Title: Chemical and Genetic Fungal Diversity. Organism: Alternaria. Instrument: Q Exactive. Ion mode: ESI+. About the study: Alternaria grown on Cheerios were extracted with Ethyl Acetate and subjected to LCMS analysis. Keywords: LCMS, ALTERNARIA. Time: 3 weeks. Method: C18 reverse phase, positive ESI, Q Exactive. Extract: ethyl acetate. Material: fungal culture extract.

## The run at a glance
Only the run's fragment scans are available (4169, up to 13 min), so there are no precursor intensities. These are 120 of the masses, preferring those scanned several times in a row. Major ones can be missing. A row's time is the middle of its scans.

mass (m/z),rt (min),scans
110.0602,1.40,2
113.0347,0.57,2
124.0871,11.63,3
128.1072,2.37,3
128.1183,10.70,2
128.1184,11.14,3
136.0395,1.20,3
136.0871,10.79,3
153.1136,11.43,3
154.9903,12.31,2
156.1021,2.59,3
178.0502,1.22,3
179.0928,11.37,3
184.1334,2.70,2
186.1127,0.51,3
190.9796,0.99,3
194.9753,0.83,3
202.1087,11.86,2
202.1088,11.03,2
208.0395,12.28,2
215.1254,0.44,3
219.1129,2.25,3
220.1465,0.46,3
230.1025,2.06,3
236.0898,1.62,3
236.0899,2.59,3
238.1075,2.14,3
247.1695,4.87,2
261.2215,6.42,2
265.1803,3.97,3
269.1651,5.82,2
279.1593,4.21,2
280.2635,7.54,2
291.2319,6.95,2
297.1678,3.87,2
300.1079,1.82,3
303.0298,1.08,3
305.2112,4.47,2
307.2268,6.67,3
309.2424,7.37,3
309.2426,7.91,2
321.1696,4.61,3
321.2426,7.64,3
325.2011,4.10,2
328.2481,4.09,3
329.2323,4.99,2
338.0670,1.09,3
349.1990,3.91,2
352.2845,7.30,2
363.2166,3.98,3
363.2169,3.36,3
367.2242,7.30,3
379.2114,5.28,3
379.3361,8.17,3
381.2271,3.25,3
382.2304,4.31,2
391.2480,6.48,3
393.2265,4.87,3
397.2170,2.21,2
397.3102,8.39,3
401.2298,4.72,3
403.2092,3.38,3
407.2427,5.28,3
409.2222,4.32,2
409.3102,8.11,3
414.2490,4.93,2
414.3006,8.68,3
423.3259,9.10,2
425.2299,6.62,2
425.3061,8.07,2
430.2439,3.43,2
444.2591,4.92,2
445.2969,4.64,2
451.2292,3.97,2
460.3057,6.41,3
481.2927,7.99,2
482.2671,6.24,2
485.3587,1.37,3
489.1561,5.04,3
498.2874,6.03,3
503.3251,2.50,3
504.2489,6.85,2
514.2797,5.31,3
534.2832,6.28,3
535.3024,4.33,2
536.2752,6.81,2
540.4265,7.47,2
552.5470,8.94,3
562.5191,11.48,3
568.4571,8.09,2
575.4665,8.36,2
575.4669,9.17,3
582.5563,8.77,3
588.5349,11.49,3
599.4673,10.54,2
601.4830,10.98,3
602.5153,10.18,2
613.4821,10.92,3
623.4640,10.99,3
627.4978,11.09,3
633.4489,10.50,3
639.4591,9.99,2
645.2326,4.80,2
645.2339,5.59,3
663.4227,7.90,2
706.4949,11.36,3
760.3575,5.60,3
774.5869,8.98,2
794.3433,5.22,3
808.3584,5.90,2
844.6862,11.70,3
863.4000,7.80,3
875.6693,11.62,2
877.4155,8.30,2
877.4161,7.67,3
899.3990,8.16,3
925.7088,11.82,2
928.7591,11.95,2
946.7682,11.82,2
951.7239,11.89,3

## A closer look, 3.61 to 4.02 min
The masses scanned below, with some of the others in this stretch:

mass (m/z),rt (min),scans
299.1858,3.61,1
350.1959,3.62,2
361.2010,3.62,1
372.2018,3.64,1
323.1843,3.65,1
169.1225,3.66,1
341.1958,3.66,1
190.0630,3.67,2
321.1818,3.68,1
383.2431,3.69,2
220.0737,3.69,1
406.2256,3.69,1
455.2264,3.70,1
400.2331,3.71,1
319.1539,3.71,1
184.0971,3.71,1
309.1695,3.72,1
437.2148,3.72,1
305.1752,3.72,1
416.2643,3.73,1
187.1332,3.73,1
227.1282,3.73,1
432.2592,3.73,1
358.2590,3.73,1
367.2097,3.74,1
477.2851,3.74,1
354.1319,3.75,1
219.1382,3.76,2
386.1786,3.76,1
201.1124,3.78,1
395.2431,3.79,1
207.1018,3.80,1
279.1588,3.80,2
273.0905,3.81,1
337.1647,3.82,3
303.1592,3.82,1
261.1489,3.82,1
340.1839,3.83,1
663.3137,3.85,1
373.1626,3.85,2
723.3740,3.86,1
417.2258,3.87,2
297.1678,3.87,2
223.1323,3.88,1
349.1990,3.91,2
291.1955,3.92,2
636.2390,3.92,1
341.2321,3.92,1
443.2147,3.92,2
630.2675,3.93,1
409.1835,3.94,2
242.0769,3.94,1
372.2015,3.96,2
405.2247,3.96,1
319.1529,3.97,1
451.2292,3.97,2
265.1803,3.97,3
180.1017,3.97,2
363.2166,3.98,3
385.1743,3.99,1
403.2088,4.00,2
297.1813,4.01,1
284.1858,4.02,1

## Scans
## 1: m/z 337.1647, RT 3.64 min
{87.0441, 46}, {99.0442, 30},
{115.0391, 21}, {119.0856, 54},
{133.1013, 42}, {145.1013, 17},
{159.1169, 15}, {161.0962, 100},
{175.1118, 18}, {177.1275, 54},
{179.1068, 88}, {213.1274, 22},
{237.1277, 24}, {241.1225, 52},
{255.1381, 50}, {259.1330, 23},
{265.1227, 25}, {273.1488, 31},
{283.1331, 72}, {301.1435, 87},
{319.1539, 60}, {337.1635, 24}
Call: Composition C18H25O6+; not identified further. (p = 0.99).
Peaks: 87.0441 C4H7O2+ | 99.0442 C5H7O2+ | 115.0391 C5H7O3+ | 119.0856 C9H11+ | 133.1013 C10H13+ | 145.1013 C11H13+ | 159.1169 C12H15+ | 161.0962 C11H13O+ | 175.1118 C12H15O+ | 177.1275 C12H17O+ | 179.1068 C11H15O2+ | 213.1274 C15H17O+ | 237.1277 C17H17O+ | 241.1225 C16H17O2+ | 255.1381 C17H19O2+ | 259.1330 C16H19O3+ (loss of C2H6O3) | 265.1227 C18H17O2+ | 273.1488 C17H21O3+ (loss of CH2O2 + H2O) | 283.1331 C18H19O3+ (loss of 3 H2O) | 301.1435 C18H21O4+ (loss of 2 H2O) | 319.1539 C18H23O5+ (loss of H2O) | 337.1635 C18H25O6+ (precursor)

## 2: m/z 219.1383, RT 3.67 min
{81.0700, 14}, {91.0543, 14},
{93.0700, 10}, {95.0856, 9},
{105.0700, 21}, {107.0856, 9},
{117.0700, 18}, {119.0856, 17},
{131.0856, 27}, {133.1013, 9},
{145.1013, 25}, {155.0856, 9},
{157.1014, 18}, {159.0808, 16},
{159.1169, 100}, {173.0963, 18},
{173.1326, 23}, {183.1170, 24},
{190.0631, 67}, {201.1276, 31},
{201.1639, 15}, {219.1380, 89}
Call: Composition C14H19O2+; not identified further. (p = 1.00).
Peaks: 81.0700 C6H9+ | 91.0543 C7H7+ | 93.0700 C7H9+ | 95.0856 C7H11+ | 105.0700 C8H9+ | 107.0856 C8H11+ | 117.0700 C9H9+ | 119.0856 C9H11+ | 131.0856 C10H11+ (loss of C4H8O2) | 133.1013 C10H13+ (loss of C4H6O2) | 145.1013 C11H13+ (loss of C3H6O2) | 155.0856 C12H11+ | 157.1014 C12H13+ (loss of C2H6O2) | 159.0808 C11H11O+ (loss of C3H8O) | 159.1169 C12H15+ (loss of C2H4O2) | 173.0963 C12H13O+ (loss of C2H6O) | 173.1326 C13H17+ (loss of CH2O2) | 183.1170 C14H15+ (loss of 2 H2O) | 201.1276 C14H17O+ (loss of H2O) | 219.1380 C14H19O2+ (precursor)

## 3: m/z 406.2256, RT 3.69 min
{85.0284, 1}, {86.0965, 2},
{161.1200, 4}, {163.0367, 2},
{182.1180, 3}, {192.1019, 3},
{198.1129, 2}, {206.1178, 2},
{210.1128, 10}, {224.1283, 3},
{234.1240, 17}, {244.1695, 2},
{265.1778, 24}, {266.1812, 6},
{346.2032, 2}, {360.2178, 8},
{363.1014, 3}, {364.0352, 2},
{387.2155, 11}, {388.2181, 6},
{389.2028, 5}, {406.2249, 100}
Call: Small ions: 86.0965 C5H12N+, 85.0284 C4H5O2+. No confident formula. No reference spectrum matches.

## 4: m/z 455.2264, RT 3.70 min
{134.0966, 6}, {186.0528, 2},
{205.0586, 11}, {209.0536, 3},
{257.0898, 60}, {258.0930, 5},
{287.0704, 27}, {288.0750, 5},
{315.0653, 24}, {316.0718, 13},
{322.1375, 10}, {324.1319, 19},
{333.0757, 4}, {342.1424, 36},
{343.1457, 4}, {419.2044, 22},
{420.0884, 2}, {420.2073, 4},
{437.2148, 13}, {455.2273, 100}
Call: Mass differences fit H2O to 437.2148, 2 H2O to 419.2044. Small ions: 134.0966 C9H12N+. Tentative formulas, best first: C22H32N4NaO5+, score 0.11. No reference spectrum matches.

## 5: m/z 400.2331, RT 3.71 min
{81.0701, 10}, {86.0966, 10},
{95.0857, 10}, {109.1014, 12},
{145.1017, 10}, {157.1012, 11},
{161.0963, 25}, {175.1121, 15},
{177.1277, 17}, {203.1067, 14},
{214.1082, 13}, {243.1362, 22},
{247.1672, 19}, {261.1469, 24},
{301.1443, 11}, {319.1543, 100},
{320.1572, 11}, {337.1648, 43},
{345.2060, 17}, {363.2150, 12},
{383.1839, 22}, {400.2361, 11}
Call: Likely formula C20H30O7 ([M+NH4]+, ion C20H34NO7+). (p = 0.95).
Peaks: 81.0701 C6H9+ | 95.0857 C7H11+ | 109.1014 C8H13+ | 145.1017 C11H13+ | 157.1012 C12H13+ | 161.0963 C11H13O+ | 175.1121 C12H15O+ | 177.1277 C12H17O+ | 203.1067 C13H15O2+ | 214.1082 C10H16NO4+ | 301.1443 C18H21O4+ | 319.1543 C18H23O5+ | 337.1648 C18H25O6+ | 400.2361 C20H34NO7+ (precursor)

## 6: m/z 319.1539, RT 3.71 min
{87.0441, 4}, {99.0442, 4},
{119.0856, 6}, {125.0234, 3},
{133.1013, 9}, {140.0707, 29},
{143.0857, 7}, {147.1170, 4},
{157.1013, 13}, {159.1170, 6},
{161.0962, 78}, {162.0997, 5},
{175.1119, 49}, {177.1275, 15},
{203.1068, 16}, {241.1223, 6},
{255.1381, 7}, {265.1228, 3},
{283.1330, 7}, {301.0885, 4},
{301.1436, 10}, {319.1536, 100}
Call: Composition C18H23O5+; not identified further. (p = 1.00).
Peaks: 87.0441 C4H7O2+ | 99.0442 C5H7O2+ | 119.0856 C9H11+ | 125.0234 C6H5O3+ | 133.1013 C10H13+ | 143.0857 C11H11+ | 147.1170 C11H15+ | 157.1013 C12H13+ | 159.1170 C12H15+ | 161.0962 C11H13O+ | 175.1119 C12H15O+ | 177.1275 C12H17O+ | 203.1068 C13H15O2+ | 241.1223 C16H17O2+ (loss of C2H6O3) | 255.1381 C17H19O2+ (loss of CH2O2 + H2O) | 265.1228 C18H17O2+ (loss of 3 H2O) | 283.1330 C18H19O3+ (loss of 2 H2O) | 301.1436 C18H21O4+ (loss of H2O) | 319.1536 C18H23O5+ (precursor)

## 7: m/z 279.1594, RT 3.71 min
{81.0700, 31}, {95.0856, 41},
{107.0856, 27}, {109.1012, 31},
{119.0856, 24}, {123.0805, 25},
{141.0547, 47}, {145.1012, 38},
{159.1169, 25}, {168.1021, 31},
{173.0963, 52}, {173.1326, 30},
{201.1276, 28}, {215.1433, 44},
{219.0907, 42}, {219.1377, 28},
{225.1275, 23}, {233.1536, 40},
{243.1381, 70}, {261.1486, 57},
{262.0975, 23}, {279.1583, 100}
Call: Composition C16H23O4+; not identified further. (p = 1.00).
Peaks: 81.0700 C6H9+ | 95.0856 C7H11+ | 107.0856 C8H11+ | 109.1012 C8H13+ | 119.0856 C9H11+ | 123.0805 C8H11O+ | 141.0547 C7H9O3+ | 145.1012 C11H13+ | 159.1169 C12H15+ | 173.0963 C12H13O+ | 173.1326 C13H17+ | 201.1276 C14H17O+ (loss of C2H6O3) | 215.1433 C15H19O+ (loss of CH2O2 + H2O) | 219.1377 C14H19O2+ (loss of C2H4O2) | 225.1275 C16H17O+ (loss of 3 H2O) | 233.1536 C15H21O2+ (loss of CH2O2) | 243.1381 C16H19O2+ (loss of 2 H2O) | 261.1486 C16H21O3+ (loss of H2O) | 279.1583 C16H23O4+ (precursor)

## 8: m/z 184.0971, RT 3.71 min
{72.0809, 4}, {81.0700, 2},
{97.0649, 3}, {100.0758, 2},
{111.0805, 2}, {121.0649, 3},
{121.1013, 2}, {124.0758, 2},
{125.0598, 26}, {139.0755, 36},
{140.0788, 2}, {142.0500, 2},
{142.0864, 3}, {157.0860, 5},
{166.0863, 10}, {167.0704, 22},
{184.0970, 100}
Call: Composition C9H14NO3+; not identified further. (p = 1.00).
Peaks: 72.0809 C4H10N+ | 81.0700 C6H9+ | 97.0649 C6H9O+ (loss of C3H5NO2) | 100.0758 C5H10NO+ (loss of C4H4O2) | 111.0805 C7H11O+ (loss of C2H3NO2) | 121.0649 C8H9O+ (loss of CH5NO2) | 124.0758 C7H10NO+ (loss of C2H4O2) | 125.0598 C7H9O2+ (loss of C2H5NO) | 139.0755 C8H11O2+ (loss of CH3NO) | 142.0500 C6H8NO3+ (loss of C3H6) | 142.0864 C7H12NO2+ (loss of C2H2O) | 157.0860 C8H13O3+ (loss of HCN) | 166.0863 C9H12NO2+ (loss of H2O) | 167.0704 C9H11O3+ (loss of NH3) | 184.0970 C9H14NO3+ (precursor)

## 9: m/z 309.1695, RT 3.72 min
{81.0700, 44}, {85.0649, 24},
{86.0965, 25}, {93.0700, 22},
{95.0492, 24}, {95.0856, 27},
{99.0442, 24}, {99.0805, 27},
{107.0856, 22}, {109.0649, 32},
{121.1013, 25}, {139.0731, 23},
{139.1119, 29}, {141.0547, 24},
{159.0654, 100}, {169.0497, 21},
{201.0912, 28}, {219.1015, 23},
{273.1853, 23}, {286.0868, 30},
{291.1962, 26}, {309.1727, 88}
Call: Small ions: 169.0497 C8H9O4+, 159.0654 C7H11O4+, 141.0547 C7H9O3+, 139.1119 C9H15O+, 109.0649 C7H9O+, 107.0856 C8H11+, 99.0805 C6H11O+, 99.0442 C5H7O2+, 95.0856 C7H11+, 95.0492 C6H7O+, 93.0700 C7H9+, 86.0965 C5H12N+, 85.0649 C5H9O+, 81.0700 C6H9+. No confident formula. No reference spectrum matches.

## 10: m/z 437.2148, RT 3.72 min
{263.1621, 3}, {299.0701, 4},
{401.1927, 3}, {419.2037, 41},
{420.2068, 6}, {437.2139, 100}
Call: Likely formula C21H34O8 ([M+Na]+, ion C21H34NaO8+). (p = 0.97).
Peaks: 263.1621 C14H24NaO3+ | 419.2037 C21H32NaO7+ (loss of H2O) | 437.2139 C21H34NaO8+ (precursor)

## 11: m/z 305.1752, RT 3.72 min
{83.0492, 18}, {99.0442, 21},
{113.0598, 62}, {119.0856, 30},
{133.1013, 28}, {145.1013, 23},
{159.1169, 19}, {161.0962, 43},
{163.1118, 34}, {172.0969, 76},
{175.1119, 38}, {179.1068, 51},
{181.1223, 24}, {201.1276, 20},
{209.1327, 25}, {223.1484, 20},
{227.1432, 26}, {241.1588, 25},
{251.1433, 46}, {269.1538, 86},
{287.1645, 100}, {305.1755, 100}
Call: Likely formula C18H24O4 ([M+H]+, ion C18H25O4+). (p = 0.82).
Peaks: 83.0492 C5H7O+ | 99.0442 C5H7O2+ | 113.0598 C6H9O2+ | 119.0856 C9H11+ | 133.1013 C10H13+ | 145.1013 C11H13+ | 159.1169 C12H15+ | 161.0962 C11H13O+ | 163.1118 C11H15O+ | 175.1119 C12H15O+ | 179.1068 C11H15O2+ | 181.1223 C11H17O2+ | 201.1276 C14H17O+ | 209.1327 C16H17+ | 223.1484 C17H19+ | 227.1432 C16H19O+ (loss of C2H6O3) | 241.1588 C17H21O+ (loss of CH2O2 + H2O) | 251.1433 C18H19O+ (loss of 3 H2O) | 269.1538 C18H21O2+ (loss of 2 H2O) | 287.1645 C18H23O3+ (loss of H2O) | 305.1755 C18H25O4+ (precursor)

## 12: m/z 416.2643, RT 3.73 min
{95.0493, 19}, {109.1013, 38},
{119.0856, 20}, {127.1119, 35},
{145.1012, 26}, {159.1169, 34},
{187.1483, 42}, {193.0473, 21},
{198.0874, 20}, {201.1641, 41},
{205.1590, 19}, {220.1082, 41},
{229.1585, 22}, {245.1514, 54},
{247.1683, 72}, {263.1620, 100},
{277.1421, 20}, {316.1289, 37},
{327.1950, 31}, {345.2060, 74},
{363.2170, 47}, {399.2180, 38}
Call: Ion formula probably C21H38NO7+. This ion alone may not settle the call. (p = 0.80).
Peaks: 95.0493 C6H7O+ | 109.1013 C8H13+ | 119.0856 C9H11+ | 127.1119 C8H15O+ | 145.1012 C11H13+ | 159.1169 C12H15+ | 187.1483 C14H19+ | 201.1641 C15H21+ | 205.1590 C14H21O+ | 327.1950 C21H27O3+ | 345.2060 C21H29O4+ | 363.2170 C21H31O5+ (loss of 2 H2O + NH3)

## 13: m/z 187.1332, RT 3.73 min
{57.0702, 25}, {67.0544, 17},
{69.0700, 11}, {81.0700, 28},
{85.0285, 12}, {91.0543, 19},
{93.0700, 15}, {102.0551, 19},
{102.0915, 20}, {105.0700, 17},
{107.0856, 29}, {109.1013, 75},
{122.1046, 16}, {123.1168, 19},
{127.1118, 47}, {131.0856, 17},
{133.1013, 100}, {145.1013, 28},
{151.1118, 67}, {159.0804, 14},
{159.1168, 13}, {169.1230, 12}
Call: Likely formula C10H18O3 ([M+H]+, ion C10H19O3+). (p = 0.78).
Peaks: 57.0702 C4H9+ | 67.0544 C5H7+ | 69.0700 C5H9+ | 81.0700 C6H9+ | 85.0285 C4H5O2+ | 91.0543 C7H7+ | 93.0700 C7H9+ | 105.0700 C8H9+ | 107.0856 C8H11+ | 109.1013 C8H13+ (loss of C2H6O3) | 123.1168 C9H15+ (loss of CH2O2 + H2O) | 127.1118 C8H15O+ (loss of C2H4O2) | 133.1013 C10H13+ (loss of 3 H2O) | 151.1118 C10H15O+ (loss of 2 H2O) | 169.1230 C10H17O2+ (loss of H2O)

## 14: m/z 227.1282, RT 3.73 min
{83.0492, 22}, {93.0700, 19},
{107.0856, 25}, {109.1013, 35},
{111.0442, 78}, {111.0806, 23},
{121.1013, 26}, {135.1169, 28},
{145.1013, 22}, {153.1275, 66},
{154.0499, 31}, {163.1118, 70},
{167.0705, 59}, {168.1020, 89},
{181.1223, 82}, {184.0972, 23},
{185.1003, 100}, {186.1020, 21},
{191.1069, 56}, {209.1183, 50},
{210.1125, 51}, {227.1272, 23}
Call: Ion formula probably C12H19O4+. (p = 0.90).
Possible structures for C12H20O5 [M+H-H2O]+ (probability): 4-Oxododecanedioic acid, O=C(O)CCCCCCCC(=O)CCC(=O)O (0.15) | other (0.85)
Peaks: 83.0492 C5H7O+ | 93.0700 C7H9+ | 107.0856 C8H11+ | 109.1013 C8H13+ | 111.0442 C6H7O2+ | 111.0806 C7H11O+ | 135.1169 C10H15+ (loss of C2H4O4) | 145.1013 C11H13+ | 153.1275 C10H17O+ (loss of C2H2O3) | 163.1118 C11H15O+ (loss of CH2O2 + H2O) | 167.0705 C9H11O3+ (loss of C3H8O) | 181.1223 C11H17O2+ (loss of CH2O2) | 191.1069 C12H15O2+ (loss of 2 H2O) | 209.1183 C12H17O3+ (loss of H2O) | 227.1272 C12H19O4+ (precursor)

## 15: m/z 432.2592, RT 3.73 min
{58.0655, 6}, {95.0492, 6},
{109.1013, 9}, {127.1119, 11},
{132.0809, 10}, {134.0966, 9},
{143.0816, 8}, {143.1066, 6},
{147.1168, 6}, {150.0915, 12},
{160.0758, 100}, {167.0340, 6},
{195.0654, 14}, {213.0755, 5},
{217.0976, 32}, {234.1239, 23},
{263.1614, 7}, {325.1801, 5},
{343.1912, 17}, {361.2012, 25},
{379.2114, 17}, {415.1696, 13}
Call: Comes out with scan 10, and the two masses fit one molecule, C21H34O8, as [M+Na]+ there and [M+NH4]+ here. So this ion is probably C21H38NO8+.
Peaks: 95.0492 C6H7O+ | 109.1013 C8H13+ | 127.1119 C8H15O+ | 143.1066 C8H15O2+ | 147.1168 C11H15+ | 150.0915 C9H12NO+ | 160.0758 C10H10NO+ | 167.0340 C8H7O4+ | 195.0654 C10H11O4+ | 213.0755 C10H13O5+ | 343.1912 C21H27O4+ | 361.2012 C21H29O5+ | 379.2114 C21H31O6+ (loss of 2 H2O + NH3)

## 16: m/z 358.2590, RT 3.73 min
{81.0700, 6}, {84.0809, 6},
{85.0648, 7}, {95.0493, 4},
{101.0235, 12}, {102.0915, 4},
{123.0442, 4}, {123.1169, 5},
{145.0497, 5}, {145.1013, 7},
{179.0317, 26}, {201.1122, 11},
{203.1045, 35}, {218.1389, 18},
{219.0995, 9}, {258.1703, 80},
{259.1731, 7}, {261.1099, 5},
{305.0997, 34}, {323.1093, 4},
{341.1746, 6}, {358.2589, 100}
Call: Ion formula probably C19H36NO5+. (p = 0.59).
Possible structures for C19H35NO5 [M+H]+ (probability): CCC(CC)(C(=O)OC)C(=O)OCCN1C(C)(C)CC(O)CC1(C)C (0.11) | CCCCOC(=O)CCC(=O)OCCN1C(C)(C)CC(O)CC1(C)C (in silico) (0.08) | other (0.81)
Peaks: 81.0700 C6H9+ | 84.0809 C5H10N+ | 85.0648 C5H9O+ | 95.0493 C6H7O+ | 101.0235 C4H5O3+ | 102.0915 C5H12NO+ | 123.0442 C7H7O2+ | 123.1169 C9H15+ | 145.0497 C6H9O4+ | 145.1013 C11H13+ | 201.1122 C10H17O4+ | 218.1389 C10H20NO4+ | 258.1703 C13H24NO4+ | 358.2589 C19H36NO5+ (precursor)

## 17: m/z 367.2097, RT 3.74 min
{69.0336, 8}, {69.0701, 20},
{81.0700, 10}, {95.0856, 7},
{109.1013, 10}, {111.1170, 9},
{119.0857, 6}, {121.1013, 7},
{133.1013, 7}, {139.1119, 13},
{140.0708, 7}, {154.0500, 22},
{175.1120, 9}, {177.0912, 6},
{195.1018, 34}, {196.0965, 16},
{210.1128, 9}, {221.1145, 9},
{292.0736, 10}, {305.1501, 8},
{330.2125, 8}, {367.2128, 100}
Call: Small ions: 154.0500 C7H8NO3+, 140.0708 C7H10NO2+, 139.1119 C9H15O+, 133.1013 C10H13+, 119.0857 C9H11+, 111.1170 C8H15+, 109.1013 C8H13+, 95.0856 C7H11+, 81.0700 C6H9+, 69.0701 C5H9+, 69.0336 C4H5O+. No confident formula. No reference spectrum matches.

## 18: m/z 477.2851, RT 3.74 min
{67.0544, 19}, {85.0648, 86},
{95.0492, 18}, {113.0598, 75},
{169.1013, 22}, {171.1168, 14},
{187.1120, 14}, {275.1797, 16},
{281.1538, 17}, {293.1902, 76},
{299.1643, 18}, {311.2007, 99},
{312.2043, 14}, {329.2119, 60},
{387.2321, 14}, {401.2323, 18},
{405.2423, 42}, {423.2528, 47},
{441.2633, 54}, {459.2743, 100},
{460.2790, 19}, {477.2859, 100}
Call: Likely formula C27H40O7 ([M+H]+, ion C27H41O7+). (p = 0.79).
Peaks: 67.0544 C5H7+ | 85.0648 C5H9O+ | 95.0492 C6H7O+ | 113.0598 C6H9O2+ | 169.1013 C13H13+ | 171.1168 C13H15+ | 187.1120 C13H15O+ | 299.1643 C19H23O3+ | 311.2007 C21H27O2+ | 329.2119 C21H29O3+ | 387.2321 C27H31O2+ | 401.2323 C24H33O5+ (loss of C3H8O2) | 405.2423 C27H33O3+ | 423.2528 C27H35O4+ (loss of 3 H2O) | 441.2633 C27H37O5+ (loss of 2 H2O) | 459.2743 C27H39O6+ (loss of H2O) | 477.2859 C27H41O7+ (precursor)

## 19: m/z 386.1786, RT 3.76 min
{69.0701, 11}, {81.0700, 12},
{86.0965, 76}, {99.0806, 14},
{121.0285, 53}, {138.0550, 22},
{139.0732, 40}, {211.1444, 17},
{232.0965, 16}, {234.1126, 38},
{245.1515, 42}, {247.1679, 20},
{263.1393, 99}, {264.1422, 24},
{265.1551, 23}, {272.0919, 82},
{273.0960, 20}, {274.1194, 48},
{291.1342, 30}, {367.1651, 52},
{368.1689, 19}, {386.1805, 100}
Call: Small ions: 138.0550 C7H8NO2+, 99.0806 C6H11O+, 86.0965 C5H12N+, 81.0700 C6H9+, 69.0701 C5H9+. No confident formula. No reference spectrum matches.

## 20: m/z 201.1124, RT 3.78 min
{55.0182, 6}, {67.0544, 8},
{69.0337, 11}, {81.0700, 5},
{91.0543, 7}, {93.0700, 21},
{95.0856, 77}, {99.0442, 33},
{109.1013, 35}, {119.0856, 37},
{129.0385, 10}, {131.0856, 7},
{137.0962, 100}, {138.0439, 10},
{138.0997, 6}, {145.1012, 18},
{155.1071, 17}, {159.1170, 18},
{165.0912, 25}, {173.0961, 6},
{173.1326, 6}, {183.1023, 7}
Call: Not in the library, but it fragments like Azelaic acid (O=C(O)CCCCCCCC(=O)O) offset by +12.0000 = +C. Ion C10H17O4+, neutral C10H16O4. Treat the relationship as a lead only.
Peaks: 55.0182 C3H3O+ | 67.0544 C5H7+ | 69.0337 C4H5O+ | 81.0700 C6H9+ | 91.0543 C7H7+ | 93.0700 C7H9+ | 95.0856 C7H11+ | 99.0442 C5H7O2+ | 109.1013 C8H13+ (loss of C2H4O4) | 119.0856 C9H11+ | 137.0962 C9H13O+ (loss of CH2O2 + H2O) | 155.1071 C9H15O2+ (loss of CH2O2) | 165.0912 C10H13O2+ (loss of 2 H2O) | 183.1023 C10H15O3+ (loss of H2O)

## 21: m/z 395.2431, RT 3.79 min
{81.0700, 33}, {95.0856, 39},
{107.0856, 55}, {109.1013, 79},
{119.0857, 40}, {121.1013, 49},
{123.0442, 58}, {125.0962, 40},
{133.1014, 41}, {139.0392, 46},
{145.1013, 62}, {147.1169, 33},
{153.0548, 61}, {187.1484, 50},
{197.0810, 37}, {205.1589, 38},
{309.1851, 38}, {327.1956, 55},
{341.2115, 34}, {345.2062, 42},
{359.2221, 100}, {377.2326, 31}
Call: Composition C22H35O6+; not identified further. (p = 0.99). Likely class: Prenol lipids.
Peaks: 81.0700 C6H9+ | 95.0856 C7H11+ | 107.0856 C8H11+ | 109.1013 C8H13+ | 119.0857 C9H11+ | 123.0442 C7H7O2+ | 125.0962 C8H13O+ | 133.1014 C10H13+ | 139.0392 C7H7O3+ | 145.1013 C11H13+ | 147.1169 C11H15+ | 153.0548 C8H9O3+ | 187.1484 C14H19+ | 197.0810 C10H13O4+ | 205.1589 C14H21O+ | 309.1851 C21H25O2+ | 327.1956 C21H27O3+ | 341.2115 C22H29O3+ (loss of 3 H2O) | 345.2062 C21H29O4+ | 359.2221 C22H31O4+ (loss of 2 H2O) | 377.2326 C22H33O5+ (loss of H2O)

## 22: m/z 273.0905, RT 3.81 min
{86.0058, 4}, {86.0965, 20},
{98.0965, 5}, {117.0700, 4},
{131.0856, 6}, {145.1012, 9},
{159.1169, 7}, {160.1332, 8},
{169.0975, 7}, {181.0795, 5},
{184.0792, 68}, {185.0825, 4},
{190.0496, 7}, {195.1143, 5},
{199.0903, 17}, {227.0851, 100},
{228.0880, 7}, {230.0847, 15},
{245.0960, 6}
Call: Likely formula C11H16N2O4S ([M+H]+, ion C11H17N2O4S+). (p = 0.74). Likely class: Carboxylic acids and derivatives.
Peaks: 86.0058 C3H4NS+ | 86.0965 C5H12N+ | 98.0965 C6H12N+ | 117.0700 C9H9+ | 131.0856 C10H11+ | 145.1012 C11H13+ | 169.0975 C8H13N2O2+ | 181.0795 C9H13N2S+ (loss of C2H4O4) | 184.0792 C9H14NOS+ (loss of C2H3NO3) | 190.0496 C10H8NO3+ | 199.0903 C9H15N2OS+ (loss of C2H2O3) | 227.0851 C10H15N2O2S+ (loss of CH2O2) | 230.0847 C10H16NO3S+ (loss of HNCO) | 245.0960 C10H17N2O3S+ (loss of CO)

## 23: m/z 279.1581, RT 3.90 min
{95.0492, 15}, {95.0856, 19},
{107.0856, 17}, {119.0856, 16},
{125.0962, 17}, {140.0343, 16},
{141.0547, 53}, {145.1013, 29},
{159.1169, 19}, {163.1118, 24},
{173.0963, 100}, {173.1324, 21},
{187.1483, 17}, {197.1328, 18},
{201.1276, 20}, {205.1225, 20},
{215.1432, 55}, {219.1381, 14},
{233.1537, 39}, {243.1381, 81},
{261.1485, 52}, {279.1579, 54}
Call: Composition C16H23O4+; not identified further. (p = 1.00).
Peaks: 95.0492 C6H7O+ | 95.0856 C7H11+ | 107.0856 C8H11+ | 119.0856 C9H11+ | 125.0962 C8H13O+ | 141.0547 C7H9O3+ | 145.1013 C11H13+ | 159.1169 C12H15+ | 163.1118 C11H15O+ | 173.0963 C12H13O+ | 173.1324 C13H17+ | 187.1483 C14H19+ (loss of C2H4O4) | 197.1328 C15H17+ | 201.1276 C14H17O+ (loss of C2H6O3) | 205.1225 C13H17O2+ (loss of C3H6O2) | 215.1432 C15H19O+ (loss of CH2O2 + H2O) | 219.1381 C14H19O2+ (loss of C2H4O2) | 233.1537 C15H21O2+ (loss of CH2O2) | 243.1381 C16H19O2+ (loss of 2 H2O) | 261.1485 C16H21O3+ (loss of H2O) | 279.1579 C16H23O4+ (precursor)

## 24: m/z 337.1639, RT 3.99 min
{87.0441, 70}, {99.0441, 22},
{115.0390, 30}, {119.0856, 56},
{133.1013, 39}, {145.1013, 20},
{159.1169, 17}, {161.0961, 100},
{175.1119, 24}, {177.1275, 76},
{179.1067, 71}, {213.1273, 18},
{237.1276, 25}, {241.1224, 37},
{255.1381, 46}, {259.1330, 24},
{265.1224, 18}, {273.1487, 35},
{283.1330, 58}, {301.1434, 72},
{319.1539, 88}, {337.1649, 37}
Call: Composition C18H25O6+; not identified further. (p = 0.99).
Peaks: 87.0441 C4H7O2+ | 99.0441 C5H7O2+ | 115.0390 C5H7O3+ | 119.0856 C9H11+ | 133.1013 C10H13+ | 145.1013 C11H13+ | 159.1169 C12H15+ | 161.0961 C11H13O+ | 175.1119 C12H15O+ | 177.1275 C12H17O+ | 179.1067 C11H15O2+ | 213.1273 C15H17O+ | 237.1276 C17H17O+ | 241.1224 C16H17O2+ | 255.1381 C17H19O2+ | 259.1330 C16H19O3+ (loss of C2H6O3) | 265.1224 C18H17O2+ | 273.1487 C17H21O3+ (loss of CH2O2 + H2O) | 283.1330 C18H19O3+ (loss of 3 H2O) | 301.1434 C18H21O4+ (loss of 2 H2O) | 319.1539 C18H23O5+ (loss of H2O) | 337.1649 C18H25O6+ (precursor)

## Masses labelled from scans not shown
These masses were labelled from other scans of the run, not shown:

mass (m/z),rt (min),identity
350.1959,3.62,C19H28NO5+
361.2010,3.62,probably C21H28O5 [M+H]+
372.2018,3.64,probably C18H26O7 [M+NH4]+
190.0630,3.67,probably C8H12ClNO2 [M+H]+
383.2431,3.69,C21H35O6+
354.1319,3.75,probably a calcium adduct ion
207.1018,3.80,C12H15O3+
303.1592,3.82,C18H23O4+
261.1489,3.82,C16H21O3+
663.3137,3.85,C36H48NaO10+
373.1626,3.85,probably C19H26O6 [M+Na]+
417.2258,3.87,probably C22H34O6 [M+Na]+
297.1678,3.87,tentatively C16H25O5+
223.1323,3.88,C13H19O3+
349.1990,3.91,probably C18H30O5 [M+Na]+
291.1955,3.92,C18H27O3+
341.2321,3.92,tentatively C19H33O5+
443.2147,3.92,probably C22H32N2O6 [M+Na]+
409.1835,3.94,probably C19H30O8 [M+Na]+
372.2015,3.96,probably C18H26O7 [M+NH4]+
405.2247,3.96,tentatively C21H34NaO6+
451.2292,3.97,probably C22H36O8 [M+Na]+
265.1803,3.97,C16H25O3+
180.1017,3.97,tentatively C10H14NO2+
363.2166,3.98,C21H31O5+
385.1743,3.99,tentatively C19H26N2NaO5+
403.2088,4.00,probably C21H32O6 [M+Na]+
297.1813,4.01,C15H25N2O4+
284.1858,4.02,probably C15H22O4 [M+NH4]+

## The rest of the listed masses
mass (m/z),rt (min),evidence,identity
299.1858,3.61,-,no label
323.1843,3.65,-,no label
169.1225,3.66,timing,probably [M+H-H2O]+ of the molecule that gives 187.1332 (C10H18O3)
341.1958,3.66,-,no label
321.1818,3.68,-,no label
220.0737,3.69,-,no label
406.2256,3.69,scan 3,no label
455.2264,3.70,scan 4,no label
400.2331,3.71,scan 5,probably C20H30O7 [M+NH4]+
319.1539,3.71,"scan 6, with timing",probably [M+H-2H2O]+ of the molecule that gives 372.2018 (C18H26O7)
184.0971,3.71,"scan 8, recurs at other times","C9H14NO3+ (perhaps background, or a peak's tail)"
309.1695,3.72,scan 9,no label
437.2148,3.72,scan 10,probably C21H34O8 [M+Na]+
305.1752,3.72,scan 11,probably C18H24O4 [M+H]+
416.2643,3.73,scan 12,tentatively C21H38NO7+
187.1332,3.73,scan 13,probably C10H18O3 [M+H]+
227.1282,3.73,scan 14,tentatively C12H19O4+
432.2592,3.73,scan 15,tentatively C21H38NO8+
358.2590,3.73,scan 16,tentatively C19H36NO5+
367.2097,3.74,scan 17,no label
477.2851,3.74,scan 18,probably C27H40O7 [M+H]+
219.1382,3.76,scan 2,C14H19O2+
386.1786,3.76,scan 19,no label
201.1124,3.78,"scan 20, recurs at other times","C10H17O4+ (perhaps background, or a peak's tail)"
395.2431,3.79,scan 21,C22H35O6+
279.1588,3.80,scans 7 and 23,C16H23O4+
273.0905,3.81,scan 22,probably C11H16N2O4S [M+H]+
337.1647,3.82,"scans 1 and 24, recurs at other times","C18H25O6+ (perhaps background, or a peak's tail)"
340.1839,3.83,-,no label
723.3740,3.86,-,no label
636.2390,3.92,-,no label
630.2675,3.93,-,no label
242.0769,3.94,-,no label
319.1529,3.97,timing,probably [M+H-2H2O]+ of the molecule that gives 372.2015 (C18H26O7)

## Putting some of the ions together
- At 3.64 min, 2 masses probably come from one molecule, C18H26O7: 372.2018 [M+NH4]+ and 319.1539 [M+H-2H2O]+.
- At 3.73 min, 2 masses probably come from one molecule, C10H18O3: 187.1332 [M+H]+ and 169.1225 [M+H-H2O]+.
- At 3.96 min, 2 masses probably come from one molecule, C18H26O7: 372.2015 [M+NH4]+ and 319.1529 [M+H-2H2O]+.